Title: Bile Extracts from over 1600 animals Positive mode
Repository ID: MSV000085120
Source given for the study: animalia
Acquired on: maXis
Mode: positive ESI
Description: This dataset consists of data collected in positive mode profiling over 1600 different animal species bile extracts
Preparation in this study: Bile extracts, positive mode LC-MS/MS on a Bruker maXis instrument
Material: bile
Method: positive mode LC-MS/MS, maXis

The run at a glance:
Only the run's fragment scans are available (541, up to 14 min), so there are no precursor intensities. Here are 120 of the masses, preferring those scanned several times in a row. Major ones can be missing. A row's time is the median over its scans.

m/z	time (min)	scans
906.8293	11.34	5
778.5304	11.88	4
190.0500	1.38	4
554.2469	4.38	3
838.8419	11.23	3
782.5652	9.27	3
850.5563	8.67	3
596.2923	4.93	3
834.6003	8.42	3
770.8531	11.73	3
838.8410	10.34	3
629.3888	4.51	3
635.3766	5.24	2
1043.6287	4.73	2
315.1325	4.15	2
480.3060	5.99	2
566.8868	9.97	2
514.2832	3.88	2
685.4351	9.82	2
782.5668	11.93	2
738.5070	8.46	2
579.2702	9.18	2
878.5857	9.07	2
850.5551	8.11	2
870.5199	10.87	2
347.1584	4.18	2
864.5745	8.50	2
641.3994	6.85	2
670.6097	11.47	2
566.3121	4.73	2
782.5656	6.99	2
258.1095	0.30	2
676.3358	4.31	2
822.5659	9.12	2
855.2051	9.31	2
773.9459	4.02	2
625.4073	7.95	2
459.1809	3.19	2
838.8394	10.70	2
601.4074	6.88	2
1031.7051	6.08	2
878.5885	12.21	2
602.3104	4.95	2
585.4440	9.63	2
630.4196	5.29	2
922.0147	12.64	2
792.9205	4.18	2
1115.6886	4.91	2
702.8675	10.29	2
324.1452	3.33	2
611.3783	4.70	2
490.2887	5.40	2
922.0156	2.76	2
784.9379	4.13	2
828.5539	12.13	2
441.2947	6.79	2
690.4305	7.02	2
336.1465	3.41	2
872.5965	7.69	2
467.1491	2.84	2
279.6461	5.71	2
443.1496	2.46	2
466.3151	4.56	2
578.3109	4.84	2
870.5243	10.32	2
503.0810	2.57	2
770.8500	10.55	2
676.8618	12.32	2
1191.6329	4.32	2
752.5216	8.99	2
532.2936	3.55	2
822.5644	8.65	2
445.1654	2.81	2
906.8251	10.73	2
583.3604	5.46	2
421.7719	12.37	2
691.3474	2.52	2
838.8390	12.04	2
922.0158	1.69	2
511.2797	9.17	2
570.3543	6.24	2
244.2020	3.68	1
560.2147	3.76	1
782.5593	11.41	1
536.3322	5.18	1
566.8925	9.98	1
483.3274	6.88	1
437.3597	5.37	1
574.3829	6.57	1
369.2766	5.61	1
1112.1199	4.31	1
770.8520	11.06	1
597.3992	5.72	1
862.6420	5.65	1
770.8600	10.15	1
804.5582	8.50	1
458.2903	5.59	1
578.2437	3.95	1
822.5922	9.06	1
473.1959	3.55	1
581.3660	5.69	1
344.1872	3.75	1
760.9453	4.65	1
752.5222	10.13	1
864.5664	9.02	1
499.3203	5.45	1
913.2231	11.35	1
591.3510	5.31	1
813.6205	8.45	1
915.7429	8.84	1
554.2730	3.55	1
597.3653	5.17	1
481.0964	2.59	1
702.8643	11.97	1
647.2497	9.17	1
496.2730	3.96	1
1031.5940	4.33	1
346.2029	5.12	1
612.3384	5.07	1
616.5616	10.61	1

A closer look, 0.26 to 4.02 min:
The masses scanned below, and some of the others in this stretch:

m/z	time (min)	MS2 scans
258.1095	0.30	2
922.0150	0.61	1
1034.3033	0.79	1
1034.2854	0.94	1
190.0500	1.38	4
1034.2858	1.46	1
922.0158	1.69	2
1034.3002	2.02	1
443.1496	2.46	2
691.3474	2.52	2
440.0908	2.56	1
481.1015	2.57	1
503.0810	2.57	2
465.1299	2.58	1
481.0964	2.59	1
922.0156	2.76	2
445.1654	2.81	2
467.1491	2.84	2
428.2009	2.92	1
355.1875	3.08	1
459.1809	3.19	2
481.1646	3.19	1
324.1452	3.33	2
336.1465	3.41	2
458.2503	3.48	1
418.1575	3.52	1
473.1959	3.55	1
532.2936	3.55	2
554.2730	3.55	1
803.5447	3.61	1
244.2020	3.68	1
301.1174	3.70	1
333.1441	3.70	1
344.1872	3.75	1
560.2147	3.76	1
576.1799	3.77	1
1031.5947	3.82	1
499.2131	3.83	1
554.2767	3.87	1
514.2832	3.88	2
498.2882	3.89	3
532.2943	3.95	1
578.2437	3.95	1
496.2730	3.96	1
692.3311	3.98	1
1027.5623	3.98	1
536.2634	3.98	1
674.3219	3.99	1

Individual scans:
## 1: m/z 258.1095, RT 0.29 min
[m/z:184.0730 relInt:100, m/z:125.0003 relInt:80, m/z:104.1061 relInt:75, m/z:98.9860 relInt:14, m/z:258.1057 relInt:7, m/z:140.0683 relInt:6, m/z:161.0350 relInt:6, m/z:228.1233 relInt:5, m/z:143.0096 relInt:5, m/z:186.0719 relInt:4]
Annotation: Ion formula C8H21NO6P+; adduct and structure open.

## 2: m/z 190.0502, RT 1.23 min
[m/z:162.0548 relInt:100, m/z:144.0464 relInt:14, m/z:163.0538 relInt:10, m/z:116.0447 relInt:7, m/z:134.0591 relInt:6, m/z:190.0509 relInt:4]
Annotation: Mass differences fit CO to 162.0548. Fragment formulas: 162.0548 C9H8NO2+, 134.0591 C8H8NO+. [M+H]+ of C10H7NO3, probably Kynurenic acid, O=C(O)c1cc(=O)c2ccccc2[nH]1. Class: Quinolines and derivatives.
Candidates for C10H7NO3 [M+H]+, with the chance of each: Kynurenic acid, O=C(O)c1cc(=O)c2ccccc2[nH]1, p=80% | 8-hydroxy-2-quinolinecarboxylic acid, O=C(O)c1ccc2cccc(O)c2n1, p=5% | something else, p=15%

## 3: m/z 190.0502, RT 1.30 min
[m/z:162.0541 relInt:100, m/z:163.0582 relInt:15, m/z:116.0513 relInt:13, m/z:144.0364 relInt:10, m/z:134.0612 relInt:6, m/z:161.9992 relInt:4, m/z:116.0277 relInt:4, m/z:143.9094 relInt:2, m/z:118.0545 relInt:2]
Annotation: Mass differences fit C2H2O3 to 116.0513. Tentatively Kynurenic acid, O=C(O)c1cc(=O)c2ccccc2[nH]1 (C10H7NO3, [M+H]+). A better scan would help confirm this.
Candidates for C10H7NO3 [M+H]+, with the chance of each: Kynurenic acid, O=C(O)c1cc(=O)c2ccccc2[nH]1, p=57% | 8-hydroxy-2-quinolinecarboxylic acid, O=C(O)c1ccc2cccc(O)c2n1, p=4% | something else, p=39%

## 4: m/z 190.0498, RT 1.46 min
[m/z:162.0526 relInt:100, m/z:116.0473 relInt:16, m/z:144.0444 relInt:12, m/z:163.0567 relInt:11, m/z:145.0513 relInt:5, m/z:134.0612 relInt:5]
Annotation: Mass differences fit CH2O2 to 144.0444. Ion formula C10H8NO3+; adduct and structure open. A better scan would help confirm this.

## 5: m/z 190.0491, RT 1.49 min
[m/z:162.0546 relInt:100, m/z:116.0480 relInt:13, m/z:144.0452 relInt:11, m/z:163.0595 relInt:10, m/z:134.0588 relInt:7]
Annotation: Mass differences fit CO to 162.0546, CH2O2 to 144.0452, C2H2O3 to 116.0480. Assigned ions: 162.0546 C9H8NO2+, 144.0452 C9H6NO+, 134.0588 C8H8NO+, 116.0480 C8H6N+. [M+H]+ of C10H7NO3, probably Kynurenic acid, O=C(O)c1cc(=O)c2ccccc2[nH]1. Class: Quinolines and derivatives.
Candidates for C10H7NO3 [M+H]+, with the chance of each: Kynurenic acid, O=C(O)c1cc(=O)c2ccccc2[nH]1, p=80% | 8-hydroxy-2-quinolinecarboxylic acid, O=C(O)c1ccc2cccc(O)c2n1, p=5% | something else, p=15%

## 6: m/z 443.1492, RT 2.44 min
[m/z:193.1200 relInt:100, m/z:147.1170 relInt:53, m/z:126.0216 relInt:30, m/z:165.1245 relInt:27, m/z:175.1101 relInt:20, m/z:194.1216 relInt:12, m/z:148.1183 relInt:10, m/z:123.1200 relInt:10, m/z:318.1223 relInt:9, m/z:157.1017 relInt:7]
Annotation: Fragments with one fitting formula: 157.1017 C12H13+, 147.1170 C11H15+. No confident formula. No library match.

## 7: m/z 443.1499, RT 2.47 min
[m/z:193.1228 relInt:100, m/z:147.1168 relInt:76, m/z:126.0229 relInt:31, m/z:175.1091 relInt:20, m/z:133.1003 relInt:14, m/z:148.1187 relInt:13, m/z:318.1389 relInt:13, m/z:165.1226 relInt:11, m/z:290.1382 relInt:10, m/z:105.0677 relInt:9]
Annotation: Tentative composition C18H28NaO11+. Another ion of the same compound would help confirm this.

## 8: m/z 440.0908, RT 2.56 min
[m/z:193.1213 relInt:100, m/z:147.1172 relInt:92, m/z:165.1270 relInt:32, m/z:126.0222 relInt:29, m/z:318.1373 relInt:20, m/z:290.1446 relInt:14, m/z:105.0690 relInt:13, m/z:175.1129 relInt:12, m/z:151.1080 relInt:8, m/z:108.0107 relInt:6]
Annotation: Fragments with one fitting formula: 147.1172 C11H15+. No confident formula. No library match.

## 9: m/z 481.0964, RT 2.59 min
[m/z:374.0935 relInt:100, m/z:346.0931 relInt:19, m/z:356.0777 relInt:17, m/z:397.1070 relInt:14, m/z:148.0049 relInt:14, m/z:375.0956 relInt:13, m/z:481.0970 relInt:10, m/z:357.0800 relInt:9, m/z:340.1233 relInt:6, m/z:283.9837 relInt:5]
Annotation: Tentative formulas, best first: C13H25N2O15S+ 0.10. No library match.

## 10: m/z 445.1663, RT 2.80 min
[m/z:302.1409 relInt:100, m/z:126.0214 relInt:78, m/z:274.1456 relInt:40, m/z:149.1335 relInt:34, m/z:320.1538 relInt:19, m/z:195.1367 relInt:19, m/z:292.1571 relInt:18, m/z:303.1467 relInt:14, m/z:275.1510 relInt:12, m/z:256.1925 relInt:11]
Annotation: C16H33N2O8S2+; most likely C16H32N2O8S2 as [M+H]+. No structure assigned.
Candidates for C16H32N2O8S2 [M+H]+, with the chance of each: O=C(CCCCCCCCCCC(=O)NCCS(=O)(=O)O)NCCS(=O)(=O)O (in silico), p=20% | something else, p=80%

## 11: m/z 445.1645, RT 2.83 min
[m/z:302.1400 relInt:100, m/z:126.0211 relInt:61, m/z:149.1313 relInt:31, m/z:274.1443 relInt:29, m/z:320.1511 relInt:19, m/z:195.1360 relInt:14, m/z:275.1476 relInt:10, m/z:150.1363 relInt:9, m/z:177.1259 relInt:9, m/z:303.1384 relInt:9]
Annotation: Assigned product ions: 302.1400 C14H24NO4S+, 274.1443 C13H24NO3S+, 149.1313 C11H17+, 126.0211 C2H8NO3S+. C16H33N2O8S2+; most likely C16H32N2O8S2 as [M+H]+. No structure assigned. Class: Fatty Acyls.
Candidates for C16H32N2O8S2 [M+H]+, with the chance of each: O=C(CCCCCCCCCCC(=O)NCCS(=O)(=O)O)NCCS(=O)(=O)O (in silico), p=20% | something else, p=80%

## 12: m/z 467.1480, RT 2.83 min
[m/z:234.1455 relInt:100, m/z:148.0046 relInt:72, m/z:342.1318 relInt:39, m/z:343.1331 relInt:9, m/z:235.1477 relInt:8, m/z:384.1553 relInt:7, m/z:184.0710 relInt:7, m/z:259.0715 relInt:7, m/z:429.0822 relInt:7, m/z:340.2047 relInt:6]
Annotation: Appears at about the same time as scan 10, and together they fit one molecule, C16H32N2O8S2, as [M+H]+ there and [M+Na]+ here. The ion is then C16H32N2NaO8S2+.

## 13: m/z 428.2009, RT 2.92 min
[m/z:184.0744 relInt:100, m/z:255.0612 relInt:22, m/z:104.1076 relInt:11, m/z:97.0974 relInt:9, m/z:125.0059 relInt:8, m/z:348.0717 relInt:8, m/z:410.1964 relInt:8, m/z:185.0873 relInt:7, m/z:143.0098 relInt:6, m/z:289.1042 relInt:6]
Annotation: Likely the lipid LPC 9:1;O2 (C17H34NO9P, [M+H]+). A better scan would help confirm this.

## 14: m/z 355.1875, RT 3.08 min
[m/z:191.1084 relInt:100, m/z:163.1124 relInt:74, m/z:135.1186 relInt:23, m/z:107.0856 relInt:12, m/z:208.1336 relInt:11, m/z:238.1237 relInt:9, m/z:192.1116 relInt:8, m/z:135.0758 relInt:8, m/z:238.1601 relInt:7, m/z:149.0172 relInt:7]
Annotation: Tentative composition C18H23N6O2+. A better scan would help confirm this.

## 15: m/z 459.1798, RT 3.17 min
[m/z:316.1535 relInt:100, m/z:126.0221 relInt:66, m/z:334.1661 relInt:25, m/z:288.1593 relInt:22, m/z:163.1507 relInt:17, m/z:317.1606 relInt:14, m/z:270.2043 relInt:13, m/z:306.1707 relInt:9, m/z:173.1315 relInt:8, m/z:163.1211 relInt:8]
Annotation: Assigned product ions: 334.1661 C15H28NO5S+, 126.0221 C2H8NO3S+. C17H35N2O8S2+; most likely C17H34N2O8S2 as [M+H]+. No structure assigned.
Candidates for C17H34N2O8S2 [M+H]+, with the chance of each: O=C(CCCCCCCCCCCC(=O)NCCS(=O)(=O)O)NCCS(=O)(=O)O (in silico), p=20% | something else, p=80%

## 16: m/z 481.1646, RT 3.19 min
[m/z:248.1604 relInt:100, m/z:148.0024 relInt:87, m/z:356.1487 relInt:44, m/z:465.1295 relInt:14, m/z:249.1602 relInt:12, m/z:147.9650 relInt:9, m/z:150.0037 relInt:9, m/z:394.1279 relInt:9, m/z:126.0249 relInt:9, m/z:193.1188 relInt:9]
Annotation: Comes out with scan 15, and the two masses fit one molecule, C17H34N2O8S2, as [M+H]+ there and [M+Na]+ here. That would make the ion C17H34N2NaO8S2+.

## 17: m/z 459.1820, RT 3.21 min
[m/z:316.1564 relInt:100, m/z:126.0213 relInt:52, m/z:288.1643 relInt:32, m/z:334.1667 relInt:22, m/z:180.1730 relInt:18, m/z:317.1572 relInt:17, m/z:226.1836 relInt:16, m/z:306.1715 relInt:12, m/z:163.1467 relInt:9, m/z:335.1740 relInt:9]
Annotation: Fragment formulas: 334.1667 C15H28NO5S+, 316.1564 C15H26NO4S+, 288.1643 C14H26NO3S+, 126.0213 C2H8NO3S+. C17H35N2O8S2+; most likely C17H34N2O8S2 as [M+H]+. No structure assigned.
Candidates for C17H34N2O8S2 [M+H]+, with the chance of each: O=C(CCCCCCCCCCCC(=O)NCCS(=O)(=O)O)NCCS(=O)(=O)O (in silico), p=20% | something else, p=80%

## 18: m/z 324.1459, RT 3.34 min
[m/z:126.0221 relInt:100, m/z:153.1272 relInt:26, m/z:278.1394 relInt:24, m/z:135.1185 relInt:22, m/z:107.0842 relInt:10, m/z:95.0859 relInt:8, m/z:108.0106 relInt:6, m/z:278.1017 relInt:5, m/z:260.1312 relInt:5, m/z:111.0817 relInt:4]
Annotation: C13H26NO6S+; most likely C13H25NO6S as [M+H]+. No structure assigned. Class: Fatty Acyls.
Candidates for C13H25NO6S [M+H]+, with the chance of each: O=C(O)CCCCCCCCCC(=O)NCCS(=O)(=O)O (in silico), p=18% | something else, p=82%

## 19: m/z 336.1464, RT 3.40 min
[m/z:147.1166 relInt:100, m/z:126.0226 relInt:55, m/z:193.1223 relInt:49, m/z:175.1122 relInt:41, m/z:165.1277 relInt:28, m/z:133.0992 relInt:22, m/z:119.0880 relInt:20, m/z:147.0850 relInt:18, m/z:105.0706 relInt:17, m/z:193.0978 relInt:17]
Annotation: Fragments with one fitting formula: 147.1166 C11H15+, 105.0706 C8H9+. No confident formula. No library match.

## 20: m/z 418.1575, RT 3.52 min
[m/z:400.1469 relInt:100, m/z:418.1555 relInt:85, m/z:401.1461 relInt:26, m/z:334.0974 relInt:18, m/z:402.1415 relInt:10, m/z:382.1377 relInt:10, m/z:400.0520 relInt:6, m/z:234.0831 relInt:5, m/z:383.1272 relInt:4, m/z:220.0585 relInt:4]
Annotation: Peaks explained: 400.1469 C21H20F2N3O3+, 382.1377 C21H18F2N3O2+, 234.0831 C12H10F2N3+. The ion is best explained as C21H22F2N3O4+.

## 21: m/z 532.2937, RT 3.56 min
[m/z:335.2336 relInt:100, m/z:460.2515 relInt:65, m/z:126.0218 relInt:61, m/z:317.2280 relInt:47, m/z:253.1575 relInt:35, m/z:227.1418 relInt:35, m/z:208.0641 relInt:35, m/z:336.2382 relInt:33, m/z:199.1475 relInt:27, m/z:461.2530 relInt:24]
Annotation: C26H46NO8S+; most likely C26H45NO8S as [M+H]+. No structure assigned. Class: Steroids and steroid derivatives.
Candidates for C26H45NO8S [M+H]+, with the chance of each: CC(CCC(=O)NCCS(=O)(=O)O)C1CCC2(O)C3C(O)CC4CC(O)CC(O)C4(C)C3CCC12C, p=4% | CC(CCC(=O)NCCS(=O)(=O)O)C1CCC2C3C(O)C(O)C4CC(O)CCC4(C)C3CC(O)C12C (in silico), p=3% | CC(CCC(=O)NCCS(=O)(=O)O)C1CCC2C3C(O)CC4CC(O)CC(O)C4(C)C3CC(O)C12C (in silico), p=3% | something else, p=90%

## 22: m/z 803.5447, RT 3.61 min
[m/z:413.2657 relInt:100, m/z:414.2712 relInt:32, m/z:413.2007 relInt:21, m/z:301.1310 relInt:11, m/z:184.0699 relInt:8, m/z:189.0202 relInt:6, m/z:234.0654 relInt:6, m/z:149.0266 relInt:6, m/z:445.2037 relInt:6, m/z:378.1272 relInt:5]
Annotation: Tentative composition C48H76NaO8+.

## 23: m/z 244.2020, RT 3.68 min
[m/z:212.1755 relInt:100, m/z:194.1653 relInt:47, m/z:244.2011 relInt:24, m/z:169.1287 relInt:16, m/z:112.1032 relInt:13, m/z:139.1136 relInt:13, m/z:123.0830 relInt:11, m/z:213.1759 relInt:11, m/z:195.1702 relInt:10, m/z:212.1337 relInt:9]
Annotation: Mass differences fit CH4O to 212.1755. Tentative composition C12H26N3O2+. Another ion of the same compound would help confirm this.

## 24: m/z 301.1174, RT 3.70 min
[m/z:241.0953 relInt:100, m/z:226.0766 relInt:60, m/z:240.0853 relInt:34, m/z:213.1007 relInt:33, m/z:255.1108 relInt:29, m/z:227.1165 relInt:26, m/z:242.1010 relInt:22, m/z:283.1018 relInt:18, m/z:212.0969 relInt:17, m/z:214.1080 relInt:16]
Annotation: Mass differences fit CH2O2 to 255.1108, C2H4O2 to 241.0953, C2H2O3 to 227.1165. Ion formula C16H17N2O4+; adduct and structure open. A better scan would help confirm this.

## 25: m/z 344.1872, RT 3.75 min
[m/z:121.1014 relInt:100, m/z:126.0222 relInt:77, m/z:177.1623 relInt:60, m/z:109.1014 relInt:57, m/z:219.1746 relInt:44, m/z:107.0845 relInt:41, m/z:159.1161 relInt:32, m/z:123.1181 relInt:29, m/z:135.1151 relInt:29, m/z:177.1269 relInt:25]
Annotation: Fragment formulas: 219.1746 C15H23O+, 177.1623 C13H21+, 126.0222 C2H8NO3S+, 121.1014 C9H13+, 109.1014 C8H13+, 107.0845 C8H11+. Tentative composition C17H30NO4S+.

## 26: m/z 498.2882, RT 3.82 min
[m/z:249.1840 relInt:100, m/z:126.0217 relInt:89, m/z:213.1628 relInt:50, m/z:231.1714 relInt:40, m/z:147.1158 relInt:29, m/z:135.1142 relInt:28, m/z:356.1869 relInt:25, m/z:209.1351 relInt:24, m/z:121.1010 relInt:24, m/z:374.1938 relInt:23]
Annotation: Ion formula C26H44NO6S+; adduct and structure open. Class: Steroids and steroid derivatives.

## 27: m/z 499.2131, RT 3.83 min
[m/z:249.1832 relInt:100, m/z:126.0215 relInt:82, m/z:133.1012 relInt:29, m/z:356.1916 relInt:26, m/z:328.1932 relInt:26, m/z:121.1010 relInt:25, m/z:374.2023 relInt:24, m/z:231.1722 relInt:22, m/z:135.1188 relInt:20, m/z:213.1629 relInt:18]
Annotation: Fragments with one fitting formula: 133.1012 C10H13+, 121.1010 C9H13+. No confident formula. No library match.

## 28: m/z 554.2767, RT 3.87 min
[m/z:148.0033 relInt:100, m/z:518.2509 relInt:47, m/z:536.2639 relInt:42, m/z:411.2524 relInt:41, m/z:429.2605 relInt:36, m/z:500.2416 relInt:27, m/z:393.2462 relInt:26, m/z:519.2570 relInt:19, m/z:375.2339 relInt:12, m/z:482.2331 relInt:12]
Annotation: C26H45NNaO8S+; most likely C26H45NO8S as [M+Na]+. No structure assigned. Class: Steroids and steroid derivatives.
Candidates for C26H45NO8S [M+Na]+, with the chance of each: CC(CCC(=O)NCCS(=O)(=O)O)C1CCC2C3C(O)C(O)C4CC(O)CCC4(C)C3CC(O)C12C (in silico), p=8% | CC(CCC(=O)NCCS(=O)(=O)O)C1CCC2C3C(O)CC4C(O)C(O)CCC4(C)C3CC(O)C12C, p=4% | something else, p=88%

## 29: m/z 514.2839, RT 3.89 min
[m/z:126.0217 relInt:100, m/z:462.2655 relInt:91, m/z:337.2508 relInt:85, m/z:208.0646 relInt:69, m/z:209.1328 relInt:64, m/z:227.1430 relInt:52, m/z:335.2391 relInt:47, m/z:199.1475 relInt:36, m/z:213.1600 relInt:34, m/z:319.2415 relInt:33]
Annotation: Level 3: related to the [M+H-H2O]+ ion of Taurocholic acid, CC(CCC(=O)NCCS(=O)(=O)O)C1CCC2C3C(O)CC4CC(O)CCC4(C)C3CC(O)C12C, with +O (+15.9949 Da). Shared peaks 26, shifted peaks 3. Ion formula C26H44NO7S+. The formula is firmer than the structure.

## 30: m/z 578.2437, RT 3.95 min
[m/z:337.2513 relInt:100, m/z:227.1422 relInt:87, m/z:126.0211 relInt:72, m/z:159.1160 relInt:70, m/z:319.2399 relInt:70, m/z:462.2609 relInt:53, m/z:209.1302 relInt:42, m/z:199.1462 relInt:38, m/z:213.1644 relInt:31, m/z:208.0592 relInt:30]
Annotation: Fragments: 337.2513 C24H33O+, 319.2399 C24H31+, 227.1422 C16H19O+, 209.1302 C16H17+, 159.1160 C12H15+, 126.0211 C2H8NO3S+. Tentatively 3-Sulfocholyltaurine, CC(CCC(=O)NCCS(=O)(=O)O)C1CCC2C3C(O)CC4CC(OS(=O)(=O)O)CCC4(C)C3CC(O)C12C or a related isomer (C26H45NO10S2, [M+H-H2O]+). Class: Steroids and steroid derivatives.
Candidates, with the chance of each: 3-Sulfocholyltaurine, CC(CCC(=O)NCCS(=O)(=O)O)C1CCC2C3C(O)CC4CC(OS(=O)(=O)O)CCC4(C)C3CC(O)C12C as [M+H-H2O]+, p=10% | CC(CCC(=O)NCCS(=O)(=O)O)C1CCC2C3C(OS(=O)(=O)O)CC4CC(O)CCC4(C)C3CC(O)C12C as [M+H-H2O]+, p=7% | CC(CCC(=O)NCCS(=O)(=O)O)C1CCC2C3C(O)C=C4CC(OS(=O)(=O)O)CCC4(C)C3CCC12C as [M+H]+, p=6% | something else, p=77%

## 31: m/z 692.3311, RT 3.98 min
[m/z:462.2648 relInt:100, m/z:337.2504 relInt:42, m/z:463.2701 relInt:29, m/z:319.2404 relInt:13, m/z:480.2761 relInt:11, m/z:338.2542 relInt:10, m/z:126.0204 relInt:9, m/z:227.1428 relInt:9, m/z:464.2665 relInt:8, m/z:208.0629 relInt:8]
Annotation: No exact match. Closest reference: Cholic acid glucuronide, CC(CCC(=O)O)C1CCC2C3C(O)CC4CC(OC5OC(C(=O)O)C(O)C(O)C5O)CCC4(C)C3CC(O)C12C ([M+H]+ 585.3269), shifted by +107.0041 (+C2H5NO2S). (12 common, 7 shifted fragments) Ion C32H54NO13S+, neutral C32H53NO13S. Probably taurine added as an amide; the site is not known. The formula is firmer than the structure.

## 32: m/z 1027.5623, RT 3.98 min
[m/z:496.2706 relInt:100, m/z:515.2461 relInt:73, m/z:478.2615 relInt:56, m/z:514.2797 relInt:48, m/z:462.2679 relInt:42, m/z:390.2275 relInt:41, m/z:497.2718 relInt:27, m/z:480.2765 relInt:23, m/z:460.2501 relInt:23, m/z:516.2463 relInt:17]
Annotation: Tentative composition C52H87N2O14S2+.

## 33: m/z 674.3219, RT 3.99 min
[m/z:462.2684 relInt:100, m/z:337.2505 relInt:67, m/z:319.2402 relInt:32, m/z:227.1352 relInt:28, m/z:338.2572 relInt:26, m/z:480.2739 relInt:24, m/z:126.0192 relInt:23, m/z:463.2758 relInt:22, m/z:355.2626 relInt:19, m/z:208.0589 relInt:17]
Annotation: Elutes with scan 31, and together they fit one molecule, C32H53NO13S, as [M+H]+ there and [M+H-H2O]+ here. That would make the ion C32H52NO12S+.

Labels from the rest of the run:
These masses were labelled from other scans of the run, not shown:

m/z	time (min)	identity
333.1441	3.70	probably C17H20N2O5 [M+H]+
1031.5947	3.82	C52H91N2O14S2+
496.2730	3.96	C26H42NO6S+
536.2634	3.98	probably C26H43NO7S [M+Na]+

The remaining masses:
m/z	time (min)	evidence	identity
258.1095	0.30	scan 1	C8H21NO6P+
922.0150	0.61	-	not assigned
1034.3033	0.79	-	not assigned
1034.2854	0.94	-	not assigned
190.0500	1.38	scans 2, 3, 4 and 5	likely Kynurenic acid, C10H7NO3 [M+H]+
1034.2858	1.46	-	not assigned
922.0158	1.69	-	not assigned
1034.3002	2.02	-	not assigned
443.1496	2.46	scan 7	tentatively C18H28NaO11+
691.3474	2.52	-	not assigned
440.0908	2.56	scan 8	not assigned
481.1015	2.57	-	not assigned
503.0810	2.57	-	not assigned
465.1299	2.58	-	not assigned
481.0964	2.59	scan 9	not assigned
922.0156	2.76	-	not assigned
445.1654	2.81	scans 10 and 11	probably C16H32N2O8S2 [M+H]+
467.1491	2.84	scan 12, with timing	probably [M+Na]+ of the molecule that gives 445.1654 (C16H32N2O8S2)
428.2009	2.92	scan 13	likely LPC 9:1;O2, C17H34NO9P [M+H]+
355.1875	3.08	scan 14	tentatively C18H23N6O2+
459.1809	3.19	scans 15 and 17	probably C17H34N2O8S2 [M+H]+
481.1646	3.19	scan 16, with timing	probably [M+Na]+ of the molecule that gives 459.1809 (C17H34N2O8S2)
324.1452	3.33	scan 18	probably C13H25NO6S [M+H]+
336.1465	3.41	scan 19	not assigned
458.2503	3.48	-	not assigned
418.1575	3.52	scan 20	C21H22F2N3O4+
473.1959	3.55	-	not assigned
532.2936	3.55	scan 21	probably C26H45NO8S [M+H]+
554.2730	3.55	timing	probably [M+Na]+ of the molecule that gives 532.2936 (C26H45NO8S)
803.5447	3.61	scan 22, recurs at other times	tentatively C48H76NaO8+ (perhaps background, or a peak's tail)
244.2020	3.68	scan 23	tentatively C12H26N3O2+
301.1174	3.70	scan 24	probably C16H17N2O4+
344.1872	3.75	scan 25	tentatively C17H30NO4S+
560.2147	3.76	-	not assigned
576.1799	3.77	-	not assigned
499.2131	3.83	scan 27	not assigned
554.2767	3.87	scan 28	probably C26H45NO8S [M+Na]+
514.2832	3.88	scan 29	C26H44NO7S+
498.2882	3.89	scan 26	C26H44NO6S+
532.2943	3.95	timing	probably [M+H]+ of the molecule that gives 554.2767 (C26H45NO8S)
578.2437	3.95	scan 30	tentatively 3-Sulfocholyltaurine or an isomer, C26H45NO10S2 [M+H-H2O]+
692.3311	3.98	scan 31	probably C32H53NO13S [M+H]+
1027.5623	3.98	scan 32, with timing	probably [2M+H]+ of the molecule that gives 536.2634 (C26H43NO7S)
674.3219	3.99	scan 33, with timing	probably [M+H-H2O]+ of the molecule that gives 692.3311 (C32H53NO13S)

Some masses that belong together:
- At 2.81 min, 2 masses probably come from one molecule, C16H32N2O8S2: 445.1654 [M+H]+ and 467.1491 [M+Na]+.
- At 3.19 min, 2 masses probably come from one molecule, C17H34N2O8S2: 459.1809 [M+H]+ and 481.1646 [M+Na]+.
- At 3.55 min, 2 masses probably come from one molecule, C26H45NO8S: 532.2936 [M+H]+ and 554.2730 [M+Na]+.
- At 3.87 min, 2 masses probably come from one molecule, C26H45NO8S: 554.2767 [M+Na]+ and 532.2943 [M+H]+.
- At 3.98 min, 2 masses probably come from one molecule, C32H53NO13S: 692.3311 [M+H]+ and 674.3219 [M+H-H2O]+.
- At 3.98 min, 2 masses probably come from one molecule, C26H43NO7S: 536.2634 [M+Na]+ and 1027.5623 [2M+H]+.